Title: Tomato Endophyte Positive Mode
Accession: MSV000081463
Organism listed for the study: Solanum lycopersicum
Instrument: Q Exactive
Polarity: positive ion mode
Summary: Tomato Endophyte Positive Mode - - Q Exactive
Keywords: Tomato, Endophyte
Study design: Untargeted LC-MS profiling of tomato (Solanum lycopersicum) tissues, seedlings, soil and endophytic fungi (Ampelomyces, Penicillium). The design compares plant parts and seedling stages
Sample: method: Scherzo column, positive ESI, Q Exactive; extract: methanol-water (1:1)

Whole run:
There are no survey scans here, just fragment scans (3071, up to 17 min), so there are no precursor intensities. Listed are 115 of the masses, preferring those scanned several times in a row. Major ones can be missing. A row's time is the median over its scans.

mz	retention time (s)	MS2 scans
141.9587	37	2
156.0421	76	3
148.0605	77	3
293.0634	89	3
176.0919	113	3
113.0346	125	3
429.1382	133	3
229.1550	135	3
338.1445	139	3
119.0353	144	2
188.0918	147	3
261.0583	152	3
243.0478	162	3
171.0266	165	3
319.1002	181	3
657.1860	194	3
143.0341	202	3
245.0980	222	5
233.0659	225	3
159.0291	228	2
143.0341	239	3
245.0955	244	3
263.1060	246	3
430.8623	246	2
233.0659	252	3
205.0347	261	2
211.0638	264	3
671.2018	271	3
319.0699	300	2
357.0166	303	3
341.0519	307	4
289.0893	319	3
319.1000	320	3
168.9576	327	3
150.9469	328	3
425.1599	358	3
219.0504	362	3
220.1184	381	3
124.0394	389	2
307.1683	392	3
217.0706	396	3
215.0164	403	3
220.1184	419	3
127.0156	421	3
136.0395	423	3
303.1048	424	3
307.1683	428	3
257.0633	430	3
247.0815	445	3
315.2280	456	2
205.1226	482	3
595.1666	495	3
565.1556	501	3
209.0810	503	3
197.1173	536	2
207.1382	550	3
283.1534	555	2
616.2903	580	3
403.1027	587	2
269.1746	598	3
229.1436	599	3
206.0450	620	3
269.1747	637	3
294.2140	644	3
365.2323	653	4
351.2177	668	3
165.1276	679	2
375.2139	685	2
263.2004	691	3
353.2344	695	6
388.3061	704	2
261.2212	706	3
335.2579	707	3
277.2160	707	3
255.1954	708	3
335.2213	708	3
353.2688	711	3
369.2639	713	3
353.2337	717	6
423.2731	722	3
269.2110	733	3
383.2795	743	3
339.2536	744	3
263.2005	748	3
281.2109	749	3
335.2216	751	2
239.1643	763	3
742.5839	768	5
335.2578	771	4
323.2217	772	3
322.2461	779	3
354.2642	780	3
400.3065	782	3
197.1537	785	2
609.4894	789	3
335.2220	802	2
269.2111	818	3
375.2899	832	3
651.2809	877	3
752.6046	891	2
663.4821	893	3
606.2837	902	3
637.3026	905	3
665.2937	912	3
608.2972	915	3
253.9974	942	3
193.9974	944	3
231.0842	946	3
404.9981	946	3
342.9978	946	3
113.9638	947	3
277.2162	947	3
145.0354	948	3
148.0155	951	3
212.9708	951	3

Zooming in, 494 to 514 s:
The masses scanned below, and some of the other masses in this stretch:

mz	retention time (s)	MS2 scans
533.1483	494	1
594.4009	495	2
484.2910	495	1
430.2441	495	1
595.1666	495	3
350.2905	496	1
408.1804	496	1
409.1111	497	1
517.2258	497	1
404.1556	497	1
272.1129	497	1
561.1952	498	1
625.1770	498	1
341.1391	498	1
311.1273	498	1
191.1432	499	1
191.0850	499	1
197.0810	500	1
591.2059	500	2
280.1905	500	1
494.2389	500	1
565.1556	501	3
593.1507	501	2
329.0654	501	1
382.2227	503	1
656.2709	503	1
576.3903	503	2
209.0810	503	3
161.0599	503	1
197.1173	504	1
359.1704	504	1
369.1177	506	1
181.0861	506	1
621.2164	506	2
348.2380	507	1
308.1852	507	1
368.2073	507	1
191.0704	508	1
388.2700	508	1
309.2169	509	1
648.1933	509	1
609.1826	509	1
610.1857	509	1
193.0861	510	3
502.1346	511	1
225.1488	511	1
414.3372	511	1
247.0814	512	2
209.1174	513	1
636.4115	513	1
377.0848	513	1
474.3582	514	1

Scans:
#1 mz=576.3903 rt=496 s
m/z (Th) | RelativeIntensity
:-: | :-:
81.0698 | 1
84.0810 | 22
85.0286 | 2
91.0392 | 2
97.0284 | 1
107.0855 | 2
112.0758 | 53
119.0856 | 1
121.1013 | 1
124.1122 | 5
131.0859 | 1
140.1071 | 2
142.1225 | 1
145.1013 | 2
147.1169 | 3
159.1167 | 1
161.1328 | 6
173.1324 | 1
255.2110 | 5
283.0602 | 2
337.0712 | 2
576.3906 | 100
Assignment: Tentative composition C33H54NO7+.
Annotated peaks:
- 84.0810 = C5H10N+
- 85.0286 = C4H5O2+
- 112.0758 = C6H10NO+
- 124.1122 = C8H14N+
- 147.1169 = C11H15+
- 161.1328 = C12H17+
- 255.2110 = C19H27+
- 283.0602 = C16H11O5+
- 576.3906 = C33H54NO7+ precursor

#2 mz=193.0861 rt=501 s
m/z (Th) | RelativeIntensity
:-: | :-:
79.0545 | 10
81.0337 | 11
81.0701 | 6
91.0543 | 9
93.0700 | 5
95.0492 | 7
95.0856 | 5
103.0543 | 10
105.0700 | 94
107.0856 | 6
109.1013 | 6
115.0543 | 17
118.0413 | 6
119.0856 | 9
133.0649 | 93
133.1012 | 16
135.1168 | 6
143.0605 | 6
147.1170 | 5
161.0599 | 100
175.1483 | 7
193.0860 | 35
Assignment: The ion is C11H13O3+.
Annotated peaks:
- 79.0545 = C6H7+ (loss of C5H6O3)
- 81.0337 = C5H5O+ (loss of C6H8O2)
- 81.0701 = C6H9+ (loss of C5H4O3)
- 91.0543 = C7H7+ (loss of C4H6O3)
- 93.0700 = C7H9+ (loss of C4H4O3)
- 95.0492 = C6H7O+ (loss of C5H6O2)
- 95.0856 = C7H11+ (loss of C4H2O3)
- 103.0543 = C8H7+ (loss of C3H6O3)
- 105.0700 = C8H9+ (loss of C3H4O3)
- 107.0856 = C8H11+ (loss of C3H2O3)
- 109.1013 = C8H13+ (loss of C3O3)
- 115.0543 = C9H7+ (loss of C2H6O3)
- 119.0856 = C9H11+ (loss of C2H2O3)
- 133.0649 = C9H9O+ (loss of C2H4O2)
- 161.0599 = C10H9O2+ (loss of CH4O)
- 193.0860 = C11H13O3+ precursor

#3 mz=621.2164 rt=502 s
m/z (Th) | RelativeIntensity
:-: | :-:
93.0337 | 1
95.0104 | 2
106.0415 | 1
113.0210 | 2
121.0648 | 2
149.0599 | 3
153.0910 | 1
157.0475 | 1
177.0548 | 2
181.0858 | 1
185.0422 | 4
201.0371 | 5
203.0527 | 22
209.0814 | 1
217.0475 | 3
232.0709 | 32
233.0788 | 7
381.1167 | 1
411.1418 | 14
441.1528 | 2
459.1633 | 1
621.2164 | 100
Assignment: Ion C28H38NaO14+, likely [M+Na]+ of C28H38O14; structure open.
Chance of each structure for C28H38O14 [M+Na]+:
- COc1cc(C(OC2OC(CO)C(O)C(O)C2O)C(CO)Oc2c(OC)cc(C=CCO)cc2OC)cc(OC)c1O (0.49)
- COc1cc(C(O)C(COC2OC(CO)C(O)C(O)C2O)Oc2c(OC)cc(CC=CO)cc2OC)cc(OC)c1O (0.10)
- COc1cc(C(O)C(COC2C(O)OC(CO)C(O)C2O)Oc2c(OC)cc(C=CCO)cc2OC)cc(OC)c1O (0.04)
- not listed (0.37)
Annotated peaks:
- 95.0104 = C3H4NaO2+
- 113.0210 = C3H6NaO3+
- 121.0648 = C8H9O+
- 149.0599 = C9H9O2+
- 177.0548 = C10H9O3+
- 185.0422 = C6H10NaO5+
- 201.0371 = C6H10NaO6+
- 203.0527 = C6H12NaO6+
- 217.0475 = C10H10NaO4+
- 232.0709 = C11H13NaO4+•
- 233.0788 = C11H14NaO4+
- 411.1418 = C21H24NaO7+
- 441.1528 = C22H26NaO8+ (loss of C6H12O6)
- 621.2164 = C28H38NaO14+ precursor

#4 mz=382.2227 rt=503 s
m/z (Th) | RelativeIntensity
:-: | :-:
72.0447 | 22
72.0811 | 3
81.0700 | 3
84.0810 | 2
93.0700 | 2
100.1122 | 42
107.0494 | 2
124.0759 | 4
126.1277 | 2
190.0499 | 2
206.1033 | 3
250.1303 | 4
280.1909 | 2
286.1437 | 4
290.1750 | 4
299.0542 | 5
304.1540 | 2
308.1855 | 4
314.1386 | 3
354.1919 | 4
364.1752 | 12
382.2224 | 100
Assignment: Tentative composition C20H32NO6+.
Annotated peaks:
- 72.0447 = C3H6NO+
- 72.0811 = C4H10N+
- 81.0700 = C6H9+
- 84.0810 = C5H10N+
- 93.0700 = C7H9+
- 100.1122 = C6H14N+
- 107.0494 = C7H7O+
- 124.0759 = C7H10NO+
- 126.1277 = C8H16N+
- 190.0499 = C10H8NO3+
- 206.1033 = C8H16NO5+ (loss of C12H16O)
- 280.1909 = C16H26NO3+ (loss of C4H6O3)
- 286.1437 = C17H20NO3+
- 290.1750 = C17H24NO3+ (loss of C3H8O3)
- 304.1540 = C17H22NO4+
- 308.1855 = C17H26NO4+ (loss of C3H6O2)
- 354.1919 = C18H28NO6+ (loss of C2H4)
- 382.2224 = C20H32NO6+ precursor

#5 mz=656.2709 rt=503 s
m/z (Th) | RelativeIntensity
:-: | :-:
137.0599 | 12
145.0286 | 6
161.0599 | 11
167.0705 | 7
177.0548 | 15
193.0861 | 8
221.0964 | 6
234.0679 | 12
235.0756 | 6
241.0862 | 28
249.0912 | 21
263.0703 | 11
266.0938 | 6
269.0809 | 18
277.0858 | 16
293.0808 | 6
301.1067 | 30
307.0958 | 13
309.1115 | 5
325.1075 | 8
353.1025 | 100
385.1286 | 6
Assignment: Ion C34H42NO12+, likely [M+NH4]+ of C34H38O12; structure open.
Annotated peaks:
- 137.0599 = C8H9O2+
- 145.0286 = C9H5O2+
- 161.0599 = C10H9O2+
- 167.0705 = C9H11O3+
- 177.0548 = C10H9O3+
- 193.0861 = C11H13O3+
- 221.0964 = C16H13O+
- 234.0679 = C16H10O2+•
- 235.0756 = C16H11O2+
- 241.0862 = C15H13O3+
- 249.0912 = C17H13O2+
- 263.0703 = C17H11O3+
- 269.0809 = C16H13O4+
- 277.0858 = C18H13O3+
- 293.0808 = C18H13O4+
- 301.1067 = C17H17O5+
- 307.0958 = C19H15O4+
- 309.1115 = C19H17O4+
- 325.1075 = C19H17O5+
- 353.1025 = C20H17O6+
- 385.1286 = C21H21O7+

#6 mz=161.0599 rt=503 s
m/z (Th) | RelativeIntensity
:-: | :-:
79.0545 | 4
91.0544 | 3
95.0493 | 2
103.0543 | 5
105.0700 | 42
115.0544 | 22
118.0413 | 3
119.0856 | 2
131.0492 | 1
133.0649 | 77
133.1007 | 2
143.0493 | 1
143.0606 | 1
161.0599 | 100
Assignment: The ion is C10H9O2+.
Annotated peaks:
- 79.0545 = C6H7+ (loss of C4H2O2)
- 103.0543 = C8H7+ (loss of C2H2O2)
- 105.0700 = C8H9+ (loss of C2O2)
- 115.0544 = C9H7+ (loss of CH2O2)
- 133.0649 = C9H9O+ (loss of CO)
- 161.0599 = C10H9O2+ precursor

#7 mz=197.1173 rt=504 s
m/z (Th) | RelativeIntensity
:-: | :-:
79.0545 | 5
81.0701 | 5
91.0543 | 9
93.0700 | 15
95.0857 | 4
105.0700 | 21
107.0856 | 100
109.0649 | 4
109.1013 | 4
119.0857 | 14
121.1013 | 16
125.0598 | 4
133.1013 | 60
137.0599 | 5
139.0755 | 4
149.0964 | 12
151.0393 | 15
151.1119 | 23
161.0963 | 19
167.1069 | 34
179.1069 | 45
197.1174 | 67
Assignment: Tentative: Loliolide (C11H16O3, [M+H]+), CC1(C)CC(O)CC2(C)OC(=O)C=C12, or a close isomer. (Organoheterocyclic compounds > Benzofurans).
Annotated peaks:
- 79.0545 = C6H7+ (loss of C5H10O3)
- 81.0701 = C6H9+ (loss of C5H8O3)
- 91.0543 = C7H7+ (loss of C4H10O3)
- 93.0700 = C7H9+ (loss of C4H8O3)
- 95.0857 = C7H11+ (loss of C4H6O3)
- 105.0700 = C8H9+ (loss of C3H8O3)
- 107.0856 = C8H11+ (loss of C3H6O3)
- 109.0649 = C7H9O+ (loss of C4H8O2)
- 109.1013 = C8H13+ (loss of C3H4O3)
- 119.0857 = C9H11+ (loss of C2H6O3)
- 133.1013 = C10H13+ (loss of CH2O2 + H2O)
- 137.0599 = C8H9O2+ (loss of C3H8O)
- 151.1119 = C10H15O+ (loss of CH2O2)
- 161.0963 = C11H13O+ (loss of 2 H2O)
- 179.1069 = C11H15O2+ (loss of H2O)
- 197.1174 = C11H17O3+ precursor

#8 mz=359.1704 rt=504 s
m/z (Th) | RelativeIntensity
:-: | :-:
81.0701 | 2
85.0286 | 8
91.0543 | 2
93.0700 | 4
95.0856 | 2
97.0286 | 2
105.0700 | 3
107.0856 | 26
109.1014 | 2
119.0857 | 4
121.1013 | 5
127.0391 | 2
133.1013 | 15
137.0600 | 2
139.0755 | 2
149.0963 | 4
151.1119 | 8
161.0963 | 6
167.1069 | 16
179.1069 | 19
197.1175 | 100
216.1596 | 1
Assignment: Ion C17H27O8+, likely [M+H]+ of C17H26O8; structure open.
Annotated peaks:
- 85.0286 = C4H5O2+
- 107.0856 = C8H11+
- 119.0857 = C9H11+
- 133.1013 = C10H13+
- 149.0963 = C10H13O+
- 151.1119 = C10H15O+
- 161.0963 = C11H13O+ (loss of C6H14O7)
- 167.1069 = C10H15O2+ (loss of C7H12O6)
- 179.1069 = C11H15O2+ (loss of C6H12O6)
- 197.1175 = C11H17O3+ (loss of C6H10O5)

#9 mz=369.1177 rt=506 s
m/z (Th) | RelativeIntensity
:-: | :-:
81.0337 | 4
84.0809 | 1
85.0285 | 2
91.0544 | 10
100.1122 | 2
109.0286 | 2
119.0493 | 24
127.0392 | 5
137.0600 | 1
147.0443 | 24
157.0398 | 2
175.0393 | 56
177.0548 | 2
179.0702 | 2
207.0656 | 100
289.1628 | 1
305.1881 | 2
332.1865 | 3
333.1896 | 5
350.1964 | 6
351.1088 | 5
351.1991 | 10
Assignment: The ion is C17H21O9+. Class: Cinnamic acids and derivatives.
Annotated peaks:
- 81.0337 = C5H5O+
- 91.0544 = C7H7+
- 119.0493 = C8H7O+
- 127.0392 = C6H7O3+
- 147.0443 = C9H7O2+
- 175.0393 = C10H7O3+ (loss of C7H14O6)
- 207.0656 = C11H11O4+ (loss of C6H10O5)
- 351.1088 = C17H19O8+ (loss of H2O)

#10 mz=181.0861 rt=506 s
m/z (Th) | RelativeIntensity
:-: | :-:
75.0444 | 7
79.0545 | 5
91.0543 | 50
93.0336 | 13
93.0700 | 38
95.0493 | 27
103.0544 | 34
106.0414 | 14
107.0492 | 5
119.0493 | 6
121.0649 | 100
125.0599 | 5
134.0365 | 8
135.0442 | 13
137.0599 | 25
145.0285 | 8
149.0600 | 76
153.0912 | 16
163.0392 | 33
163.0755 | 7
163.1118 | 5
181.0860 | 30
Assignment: The ion is C10H13O3+.
Annotated peaks:
- 75.0444 = C3H7O2+ (loss of C7H6O)
- 79.0545 = C6H7+ (loss of C4H6O3)
- 91.0543 = C7H7+ (loss of C3H6O3)
- 93.0336 = C6H5O+ (loss of C4H8O2)
- 93.0700 = C7H9+ (loss of C3H4O3)
- 95.0493 = C6H7O+ (loss of C4H6O2)
- 103.0544 = C8H7+ (loss of C2H6O3)
- 106.0414 = C7H6O+•
- 107.0492 = C7H7O+ (loss of C3H6O2)
- 119.0493 = C8H7O+ (loss of C2H6O2)
- 121.0649 = C8H9O+ (loss of C2H4O2)
- 125.0599 = C7H9O2+ (loss of C3H4O)
- 135.0442 = C8H7O2+ (loss of C2H6O)
- 137.0599 = C8H9O2+ (loss of C2H4O)
- 149.0600 = C9H9O2+ (loss of CH4O)
- 153.0912 = C9H13O2+ (loss of CO)
- 163.0755 = C10H11O2+ (loss of H2O)
- 181.0860 = C10H13O3+ precursor

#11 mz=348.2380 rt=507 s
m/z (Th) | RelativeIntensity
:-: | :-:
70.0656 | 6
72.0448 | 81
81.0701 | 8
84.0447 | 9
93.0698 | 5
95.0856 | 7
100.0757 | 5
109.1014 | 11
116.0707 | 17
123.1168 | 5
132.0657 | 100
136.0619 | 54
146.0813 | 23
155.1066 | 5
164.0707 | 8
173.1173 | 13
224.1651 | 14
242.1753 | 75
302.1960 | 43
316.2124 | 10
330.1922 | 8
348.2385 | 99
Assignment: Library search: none. Tentative formulas, best first: C17H34NO6+ 0.51. Assuming C17H34NO6+: fragment formulas: 316.2124 C16H30NO5+, 302.1960 C15H28NO5+, 242.1753 C13H24NO3+, 173.1173 C9H17O3+, 164.0707 C9H10NO2+, 155.1066 C9H15O2+, 123.1168 C9H15+, 109.1014 C8H13+, 95.0856 C7H11+, 93.0698 C7H9+, 81.0701 C6H9+. Mass differences fit C2H6O to 302.1960.

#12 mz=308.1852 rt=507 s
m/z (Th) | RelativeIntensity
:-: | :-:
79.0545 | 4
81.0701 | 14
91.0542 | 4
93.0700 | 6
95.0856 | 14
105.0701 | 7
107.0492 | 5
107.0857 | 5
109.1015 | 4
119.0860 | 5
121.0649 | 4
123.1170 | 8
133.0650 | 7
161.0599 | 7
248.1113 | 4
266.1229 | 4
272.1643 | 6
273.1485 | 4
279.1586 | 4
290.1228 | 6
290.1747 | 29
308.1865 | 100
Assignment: The ion is C17H26NO4+.
Annotated peaks:
- 79.0545 = C6H7+
- 81.0701 = C6H9+
- 91.0542 = C7H7+
- 93.0700 = C7H9+
- 95.0856 = C7H11+
- 105.0701 = C8H9+
- 107.0492 = C7H7O+
- 107.0857 = C8H11+
- 109.1015 = C8H13+ (loss of C9H13NO4)
- 119.0860 = C9H11+ (loss of C8H15NO4)
- 121.0649 = C8H9O+ (loss of C9H17NO3)
- 123.1170 = C9H15+ (loss of C8H11NO4)
- 133.0650 = C9H9O+ (loss of C8H17NO3)
- 161.0599 = C10H9O2+ (loss of C7H17NO2)
- 272.1643 = C17H22NO2+ (loss of 2 H2O)
- 273.1485 = C17H21O3+ (loss of H2O + NH3)
- 279.1586 = C16H23O4+ (loss of CH3N)
- 290.1747 = C17H24NO3+ (loss of H2O)
- 308.1865 = C17H26NO4+ precursor

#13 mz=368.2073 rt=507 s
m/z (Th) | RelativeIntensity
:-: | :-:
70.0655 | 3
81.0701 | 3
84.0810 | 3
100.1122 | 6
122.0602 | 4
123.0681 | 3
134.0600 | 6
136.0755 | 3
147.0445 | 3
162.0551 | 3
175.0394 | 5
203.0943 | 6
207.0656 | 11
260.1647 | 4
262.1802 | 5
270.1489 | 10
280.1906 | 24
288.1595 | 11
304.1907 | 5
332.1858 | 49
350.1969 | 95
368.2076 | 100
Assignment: Ion C19H30NO6+, likely [M+H]+ of C19H29NO6; structure open.
Annotated peaks:
- 100.1122 = C6H14N+
- 122.0602 = C7H8NO+
- 134.0600 = C8H8NO+
- 175.0394 = C10H7O3+
- 207.0656 = C11H11O4+ (loss of C8H19NO2)
- 260.1647 = C16H22NO2+ (loss of C3H8O4)
- 262.1802 = C16H24NO2+ (loss of C3H6O4)
- 270.1489 = C17H20NO2+
- 280.1906 = C16H26NO3+ (loss of C3H4O3)
- 288.1595 = C17H22NO3+
- 304.1907 = C18H26NO3+ (loss of CH2O2 + H2O)
- 332.1858 = C19H26NO4+ (loss of 2 H2O)
- 350.1969 = C19H28NO5+ (loss of H2O)
- 368.2076 = C19H30NO6+ precursor

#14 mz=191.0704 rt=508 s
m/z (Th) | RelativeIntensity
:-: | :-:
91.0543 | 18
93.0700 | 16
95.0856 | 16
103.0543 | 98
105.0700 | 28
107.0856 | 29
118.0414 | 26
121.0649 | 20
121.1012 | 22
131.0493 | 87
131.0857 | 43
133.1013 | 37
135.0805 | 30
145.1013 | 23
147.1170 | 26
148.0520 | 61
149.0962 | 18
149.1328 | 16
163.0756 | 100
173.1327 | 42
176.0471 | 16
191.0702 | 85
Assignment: The ion is C11H11O3+.
Annotated peaks:
- 91.0543 = C7H7+ (loss of C4H4O3)
- 93.0700 = C7H9+ (loss of C4H2O3)
- 103.0543 = C8H7+ (loss of C3H4O3)
- 105.0700 = C8H9+ (loss of C3H2O3)
- 107.0856 = C8H11+ (loss of C3O3)
- 118.0414 = C8H6O+•
- 121.0649 = C8H9O+ (loss of C3H2O2)
- 131.0493 = C9H7O+ (loss of C2H4O2)
- 135.0805 = C9H11O+ (loss of C2O2)
- 148.0520 = C9H8O2+•
- 163.0756 = C10H11O2+ (loss of CO)
- 176.0471 = C10H8O3+•
- 191.0702 = C11H11O3+ precursor

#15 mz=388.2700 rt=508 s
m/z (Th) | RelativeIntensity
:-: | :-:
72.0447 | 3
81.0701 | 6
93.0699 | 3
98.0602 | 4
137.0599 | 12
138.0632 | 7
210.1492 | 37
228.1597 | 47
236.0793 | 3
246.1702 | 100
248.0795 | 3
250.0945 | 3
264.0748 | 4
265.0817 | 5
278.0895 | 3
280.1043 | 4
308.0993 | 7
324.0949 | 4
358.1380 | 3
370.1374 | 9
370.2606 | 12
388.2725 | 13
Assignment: Ion C20H38NO6+, likely [M+H]+ of C20H37NO6; structure open.
Annotated peaks:
- 81.0701 = C6H9+
- 98.0602 = C5H8NO+
- 137.0599 = C8H9O2+
- 210.1492 = C12H20NO2+ (loss of C8H18O4)
- 228.1597 = C12H22NO3+ (loss of C8H16O3)
- 246.1702 = C12H24NO4+ (loss of C8H14O2)
- 370.2606 = C20H36NO5+ (loss of H2O)
- 388.2725 = C20H38NO6+ precursor

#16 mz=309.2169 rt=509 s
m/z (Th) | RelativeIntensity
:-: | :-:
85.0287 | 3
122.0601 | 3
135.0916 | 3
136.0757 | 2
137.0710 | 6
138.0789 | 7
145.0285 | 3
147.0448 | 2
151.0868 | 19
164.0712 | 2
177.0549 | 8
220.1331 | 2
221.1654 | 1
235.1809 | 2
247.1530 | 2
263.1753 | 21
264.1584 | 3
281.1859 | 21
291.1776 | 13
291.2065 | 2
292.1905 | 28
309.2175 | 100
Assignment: Formula only (level 4): C17H28N2O3, [M+H]+.
Annotated peaks:
- 85.0287 = C4H5O2+
- 122.0601 = C7H8NO+ (loss of C10H21NO2)
- 135.0916 = C8H11N2+ (loss of C9H18O3)
- 136.0757 = C8H10NO+ (loss of C9H19NO2)
- 137.0710 = C7H9N2O+ (loss of C10H20O2)
- 138.0789 = C7H10N2O+•
- 145.0285 = C9H5O2+
- 147.0448 = C9H7O2+
- 151.0868 = C8H11N2O+ (loss of C9H18O2)
- 164.0712 = C9H10NO2+ (loss of C8H19NO)
- 220.1331 = C13H18NO2+ (loss of C4H11NO)
- 221.1654 = C13H21N2O+ (loss of C4H8O2)
- 235.1809 = C14H23N2O+ (loss of C3H6O2)
- 263.1753 = C15H23N2O2+ (loss of C2H6O)
- 281.1859 = C15H25N2O3+ (loss of C2H4)
- 291.2065 = C17H27N2O2+ (loss of H2O)
- 292.1905 = C17H26NO3+ (loss of NH3)
- 309.2175 = C17H29N2O3+ precursor

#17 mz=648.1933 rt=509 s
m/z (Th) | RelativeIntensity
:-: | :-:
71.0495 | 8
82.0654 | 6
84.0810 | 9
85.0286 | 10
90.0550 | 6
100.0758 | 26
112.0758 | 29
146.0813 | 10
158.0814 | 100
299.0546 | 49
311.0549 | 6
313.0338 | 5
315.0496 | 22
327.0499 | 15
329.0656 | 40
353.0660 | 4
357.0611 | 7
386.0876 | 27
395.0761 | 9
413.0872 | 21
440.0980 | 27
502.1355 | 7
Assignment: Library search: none. Tentative formulas, best first: C30H34NO15+ 0.79. Assuming C30H34NO15+: fragments: 502.1355 C24H24NO11+, 440.0980 C22H18NO9+, 413.0872 C21H17O9+, 395.0761 C21H15O8+, 386.0876 C19H16NO8+, 357.0611 C18H13O8+, 353.0660 C19H13O7+, 329.0656 C17H13O7+, 327.0499 C17H11O7+, 315.0496 C16H11O7+, 313.0338 C16H9O7+, 311.0549 C17H11O6+, 299.0546 C16H11O6+, 158.0814 C7H12NO3+, 85.0286 C4H5O2+, 71.0495 C4H7O+.

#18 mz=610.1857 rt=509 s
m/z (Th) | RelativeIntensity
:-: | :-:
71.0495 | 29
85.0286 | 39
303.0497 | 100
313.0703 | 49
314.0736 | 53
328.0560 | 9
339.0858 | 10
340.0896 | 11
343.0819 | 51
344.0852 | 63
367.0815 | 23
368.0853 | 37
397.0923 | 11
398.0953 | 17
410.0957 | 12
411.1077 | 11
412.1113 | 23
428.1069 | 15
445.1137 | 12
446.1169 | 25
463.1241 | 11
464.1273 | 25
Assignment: Ion C28H33O15+, likely [M+H]+ of C28H32O15; structure open. What was isolated is the M+1 isotope of that ion.

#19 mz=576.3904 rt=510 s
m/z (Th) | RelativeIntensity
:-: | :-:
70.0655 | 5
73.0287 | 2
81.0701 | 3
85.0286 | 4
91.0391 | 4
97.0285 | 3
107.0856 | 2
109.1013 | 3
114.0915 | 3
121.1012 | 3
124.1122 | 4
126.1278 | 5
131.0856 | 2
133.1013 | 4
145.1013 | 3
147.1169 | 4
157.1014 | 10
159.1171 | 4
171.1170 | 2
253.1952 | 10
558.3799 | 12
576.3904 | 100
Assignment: The ion is C33H54NO7+. Class: Steroids and steroid derivatives.
Annotated peaks:
- 70.0655 = C4H8N+
- 73.0287 = C3H5O2+
- 81.0701 = C6H9+
- 85.0286 = C4H5O2+
- 91.0391 = C3H7O3+
- 97.0285 = C5H5O2+
- 107.0856 = C8H11+
- 109.1013 = C8H13+
- 114.0915 = C6H12NO+
- 124.1122 = C8H14N+
- 126.1278 = C8H16N+
- 131.0856 = C10H11+
- 133.1013 = C10H13+
- 145.1013 = C11H13+
- 147.1169 = C11H15+
- 157.1014 = C12H13+
- 159.1171 = C12H15+
- 171.1170 = C13H15+
- 253.1952 = C19H25+
- 558.3799 = C33H52NO6+ (loss of H2O)
- 576.3904 = C33H54NO7+ precursor

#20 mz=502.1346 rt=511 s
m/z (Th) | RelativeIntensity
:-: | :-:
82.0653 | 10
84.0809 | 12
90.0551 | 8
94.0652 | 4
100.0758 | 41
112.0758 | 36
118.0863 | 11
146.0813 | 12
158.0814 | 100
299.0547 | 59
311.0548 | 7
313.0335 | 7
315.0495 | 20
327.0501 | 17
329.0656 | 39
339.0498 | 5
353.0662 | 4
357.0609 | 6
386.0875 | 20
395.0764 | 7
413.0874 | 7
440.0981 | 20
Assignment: Ion C24H24NO11+, likely [M+H]+ of C24H23NO11; structure open.
Annotated peaks:
- 82.0653 = C5H8N+
- 84.0809 = C5H10N+
- 90.0551 = C3H8NO2+
- 94.0652 = C6H8N+
- 100.0758 = C5H10NO+
- 112.0758 = C6H10NO+
- 118.0863 = C5H12NO2+
- 146.0813 = C6H12NO3+
- 158.0814 = C7H12NO3+
- 299.0547 = C16H11O6+
- 311.0548 = C17H11O6+ (loss of C7H13NO5)
- 313.0335 = C16H9O7+ (loss of C8H15NO4)
- 315.0495 = C16H11O7+ (loss of C8H13NO4)
- 327.0501 = C17H11O7+ (loss of C7H13NO4)
- 329.0656 = C17H13O7+ (loss of C7H11NO4)
- 339.0498 = C18H11O7+ (loss of C6H13NO4)
- 357.0609 = C18H13O8+ (loss of C6H11NO3)
- 386.0875 = C19H16NO8+ (loss of C5H8O3)
- 395.0764 = C21H15O8+ (loss of C3H9NO3)
- 413.0874 = C21H17O9+ (loss of C3H7NO2)
- 440.0981 = C22H18NO9+ (loss of C2H6O2)

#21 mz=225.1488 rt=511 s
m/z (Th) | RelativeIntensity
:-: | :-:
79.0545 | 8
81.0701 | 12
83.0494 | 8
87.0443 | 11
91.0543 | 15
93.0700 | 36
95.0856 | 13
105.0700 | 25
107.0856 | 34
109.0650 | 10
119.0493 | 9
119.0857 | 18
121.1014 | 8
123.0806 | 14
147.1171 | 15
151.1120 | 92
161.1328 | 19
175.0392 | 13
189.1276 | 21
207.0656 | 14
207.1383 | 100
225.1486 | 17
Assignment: Ion C13H21O3+, likely [M+H]+ of C13H20O3; structure open.
Annotated peaks:
- 79.0545 = C6H7+ (loss of C7H14O3)
- 81.0701 = C6H9+ (loss of C7H12O3)
- 83.0494 = C5H7O+ (loss of C8H14O2)
- 87.0443 = C4H7O2+ (loss of C9H14O)
- 91.0543 = C7H7+ (loss of C6H14O3)
- 93.0700 = C7H9+ (loss of C6H12O3)
- 95.0856 = C7H11+ (loss of C6H10O3)
- 105.0700 = C8H9+ (loss of C5H12O3)
- 107.0856 = C8H11+ (loss of C5H10O3)
- 109.0650 = C7H9O+ (loss of C6H12O2)
- 119.0493 = C8H7O+
- 119.0857 = C9H11+ (loss of C4H10O3)
- 123.0806 = C8H11O+ (loss of C5H10O2)
- 147.1171 = C11H15+ (loss of C2H6O3)
- 151.1120 = C10H15O+ (loss of C3H6O2)
- 161.1328 = C12H17+ (loss of CH2O2 + H2O)
- 189.1276 = C13H17O+ (loss of 2 H2O)
- 207.1383 = C13H19O2+ (loss of H2O)
- 225.1486 = C13H21O3+ precursor

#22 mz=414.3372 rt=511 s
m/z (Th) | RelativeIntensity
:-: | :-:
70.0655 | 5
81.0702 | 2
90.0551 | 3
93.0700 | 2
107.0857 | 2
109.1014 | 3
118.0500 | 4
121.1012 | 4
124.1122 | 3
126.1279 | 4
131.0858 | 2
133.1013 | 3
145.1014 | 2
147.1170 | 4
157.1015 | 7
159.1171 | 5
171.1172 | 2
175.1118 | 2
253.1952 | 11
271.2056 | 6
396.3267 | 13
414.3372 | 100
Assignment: [M+H]+ of Solasodine (C27H43NO2); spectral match. CC1CCC2(NC1)OC1CC3C4CC=C5CC(O)CCC5(C)C4CCC3(C)C1C2C A positional isomer or stereoisomer could give the same spectrum. Belongs to Lipids and lipid-like molecules > Steroids and steroid derivatives.
Annotated peaks:
- 70.0655 = C4H8N+
- 81.0702 = C6H9+
- 93.0700 = C7H9+
- 107.0857 = C8H11+
- 109.1014 = C8H13+
- 124.1122 = C8H14N+
- 126.1279 = C8H16N+
- 131.0858 = C10H11+
- 133.1013 = C10H13+
- 145.1014 = C11H13+
- 147.1170 = C11H15+
- 157.1015 = C12H13+
- 159.1171 = C12H15+
- 171.1172 = C13H15+
- 175.1118 = C12H15O+
- 253.1952 = C19H25+ (loss of C8H19NO2)
- 271.2056 = C19H27O+ (loss of C8H17NO)
- 396.3267 = C27H42NO+ (loss of H2O)
- 414.3372 = C27H44NO2+ precursor

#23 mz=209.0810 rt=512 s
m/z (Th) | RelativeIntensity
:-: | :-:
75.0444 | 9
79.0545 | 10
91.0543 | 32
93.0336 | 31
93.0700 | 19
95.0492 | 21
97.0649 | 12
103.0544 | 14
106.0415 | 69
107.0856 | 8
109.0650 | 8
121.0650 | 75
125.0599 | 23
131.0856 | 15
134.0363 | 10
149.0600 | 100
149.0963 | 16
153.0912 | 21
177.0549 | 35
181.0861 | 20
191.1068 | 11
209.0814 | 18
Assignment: The ion is C11H13O4+.
Annotated peaks:
- 75.0444 = C3H7O2+ (loss of C8H6O2)
- 79.0545 = C6H7+ (loss of C5H6O4)
- 91.0543 = C7H7+ (loss of C4H6O4)
- 93.0336 = C6H5O+ (loss of C5H8O3)
- 93.0700 = C7H9+ (loss of C4H4O4)
- 95.0492 = C6H7O+ (loss of C5H6O3)
- 97.0649 = C6H9O+ (loss of C5H4O3)
- 103.0544 = C8H7+ (loss of C3H6O4)
- 106.0415 = C7H6O+•
- 107.0856 = C8H11+ (loss of C3H2O4)
- 109.0650 = C7H9O+ (loss of C4H4O3)
- 121.0650 = C8H9O+ (loss of C3H4O3)
- 125.0599 = C7H9O2+ (loss of C4H4O2)
- 131.0856 = C10H11+ (loss of CH2O4)
- 134.0363 = C8H6O2+•
- 149.0600 = C9H9O2+ (loss of C2H4O2)
- 153.0912 = C9H13O2+ (loss of C2O2)
- 177.0549 = C10H9O3+ (loss of CH4O)
- 181.0861 = C10H13O3+ (loss of CO)
- 209.0814 = C11H13O4+ precursor

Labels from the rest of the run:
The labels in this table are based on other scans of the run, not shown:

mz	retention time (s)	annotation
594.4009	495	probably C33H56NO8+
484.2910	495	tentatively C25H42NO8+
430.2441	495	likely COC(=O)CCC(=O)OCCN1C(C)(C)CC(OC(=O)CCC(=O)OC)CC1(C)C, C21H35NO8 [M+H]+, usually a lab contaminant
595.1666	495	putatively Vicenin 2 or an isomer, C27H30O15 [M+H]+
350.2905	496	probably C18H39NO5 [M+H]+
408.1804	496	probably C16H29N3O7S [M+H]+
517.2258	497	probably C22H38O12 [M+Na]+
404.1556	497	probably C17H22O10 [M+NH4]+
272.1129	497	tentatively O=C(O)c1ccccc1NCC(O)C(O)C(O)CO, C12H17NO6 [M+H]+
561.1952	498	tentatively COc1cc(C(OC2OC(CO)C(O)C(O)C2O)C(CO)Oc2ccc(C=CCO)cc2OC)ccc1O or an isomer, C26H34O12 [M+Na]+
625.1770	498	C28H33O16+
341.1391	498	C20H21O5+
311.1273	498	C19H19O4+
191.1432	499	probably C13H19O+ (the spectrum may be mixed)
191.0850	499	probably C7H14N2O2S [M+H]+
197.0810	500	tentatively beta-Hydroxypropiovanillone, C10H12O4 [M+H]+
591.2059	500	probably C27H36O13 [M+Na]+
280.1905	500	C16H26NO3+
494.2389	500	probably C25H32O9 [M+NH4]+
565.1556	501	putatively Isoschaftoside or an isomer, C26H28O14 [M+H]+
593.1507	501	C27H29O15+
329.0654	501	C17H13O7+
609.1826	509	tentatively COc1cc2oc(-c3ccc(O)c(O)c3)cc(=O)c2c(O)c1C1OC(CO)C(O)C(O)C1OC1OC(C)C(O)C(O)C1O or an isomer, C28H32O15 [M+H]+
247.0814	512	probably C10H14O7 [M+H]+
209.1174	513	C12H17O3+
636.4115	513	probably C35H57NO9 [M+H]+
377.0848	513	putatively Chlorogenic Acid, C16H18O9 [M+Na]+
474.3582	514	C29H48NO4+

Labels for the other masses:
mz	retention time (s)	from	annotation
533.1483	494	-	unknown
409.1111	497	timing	probably [M+Na]+ of the molecule that gives 404.1556 (C17H22O10)
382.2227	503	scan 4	tentatively C20H32NO6+
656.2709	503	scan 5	probably C34H38O12 [M+NH4]+
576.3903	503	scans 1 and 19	tentatively C33H54NO7+
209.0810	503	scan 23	C11H13O4+
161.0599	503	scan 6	C10H9O2+
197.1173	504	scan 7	tentatively Loliolide or an isomer, C11H16O3 [M+H]+
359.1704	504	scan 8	probably C17H26O8 [M+H]+
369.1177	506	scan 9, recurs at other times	C17H21O9+ (perhaps background, or a peak's tail)
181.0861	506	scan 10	C10H13O3+
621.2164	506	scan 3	probably C28H38O14 [M+Na]+
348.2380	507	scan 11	unknown
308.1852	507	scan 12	C17H26NO4+
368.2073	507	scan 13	probably C19H29NO6 [M+H]+
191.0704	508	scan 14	C11H11O3+
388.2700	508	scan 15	probably C20H37NO6 [M+H]+
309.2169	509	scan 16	probably C17H28N2O3 [M+H]+
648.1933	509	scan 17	unknown
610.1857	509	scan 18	perhaps an isotope peak of C28H33O15+
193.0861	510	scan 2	C11H13O3+
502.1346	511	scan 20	probably C24H23NO11 [M+H]+
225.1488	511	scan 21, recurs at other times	probably C13H20O3 [M+H]+ (perhaps background, or a peak's tail)
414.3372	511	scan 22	putatively Solasodine, C27H43NO2 [M+H]+

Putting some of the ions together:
- At 497 s, 2 masses probably come from one molecule, C17H22O10: 404.1556 [M+NH4]+ and 409.1111 [M+Na]+.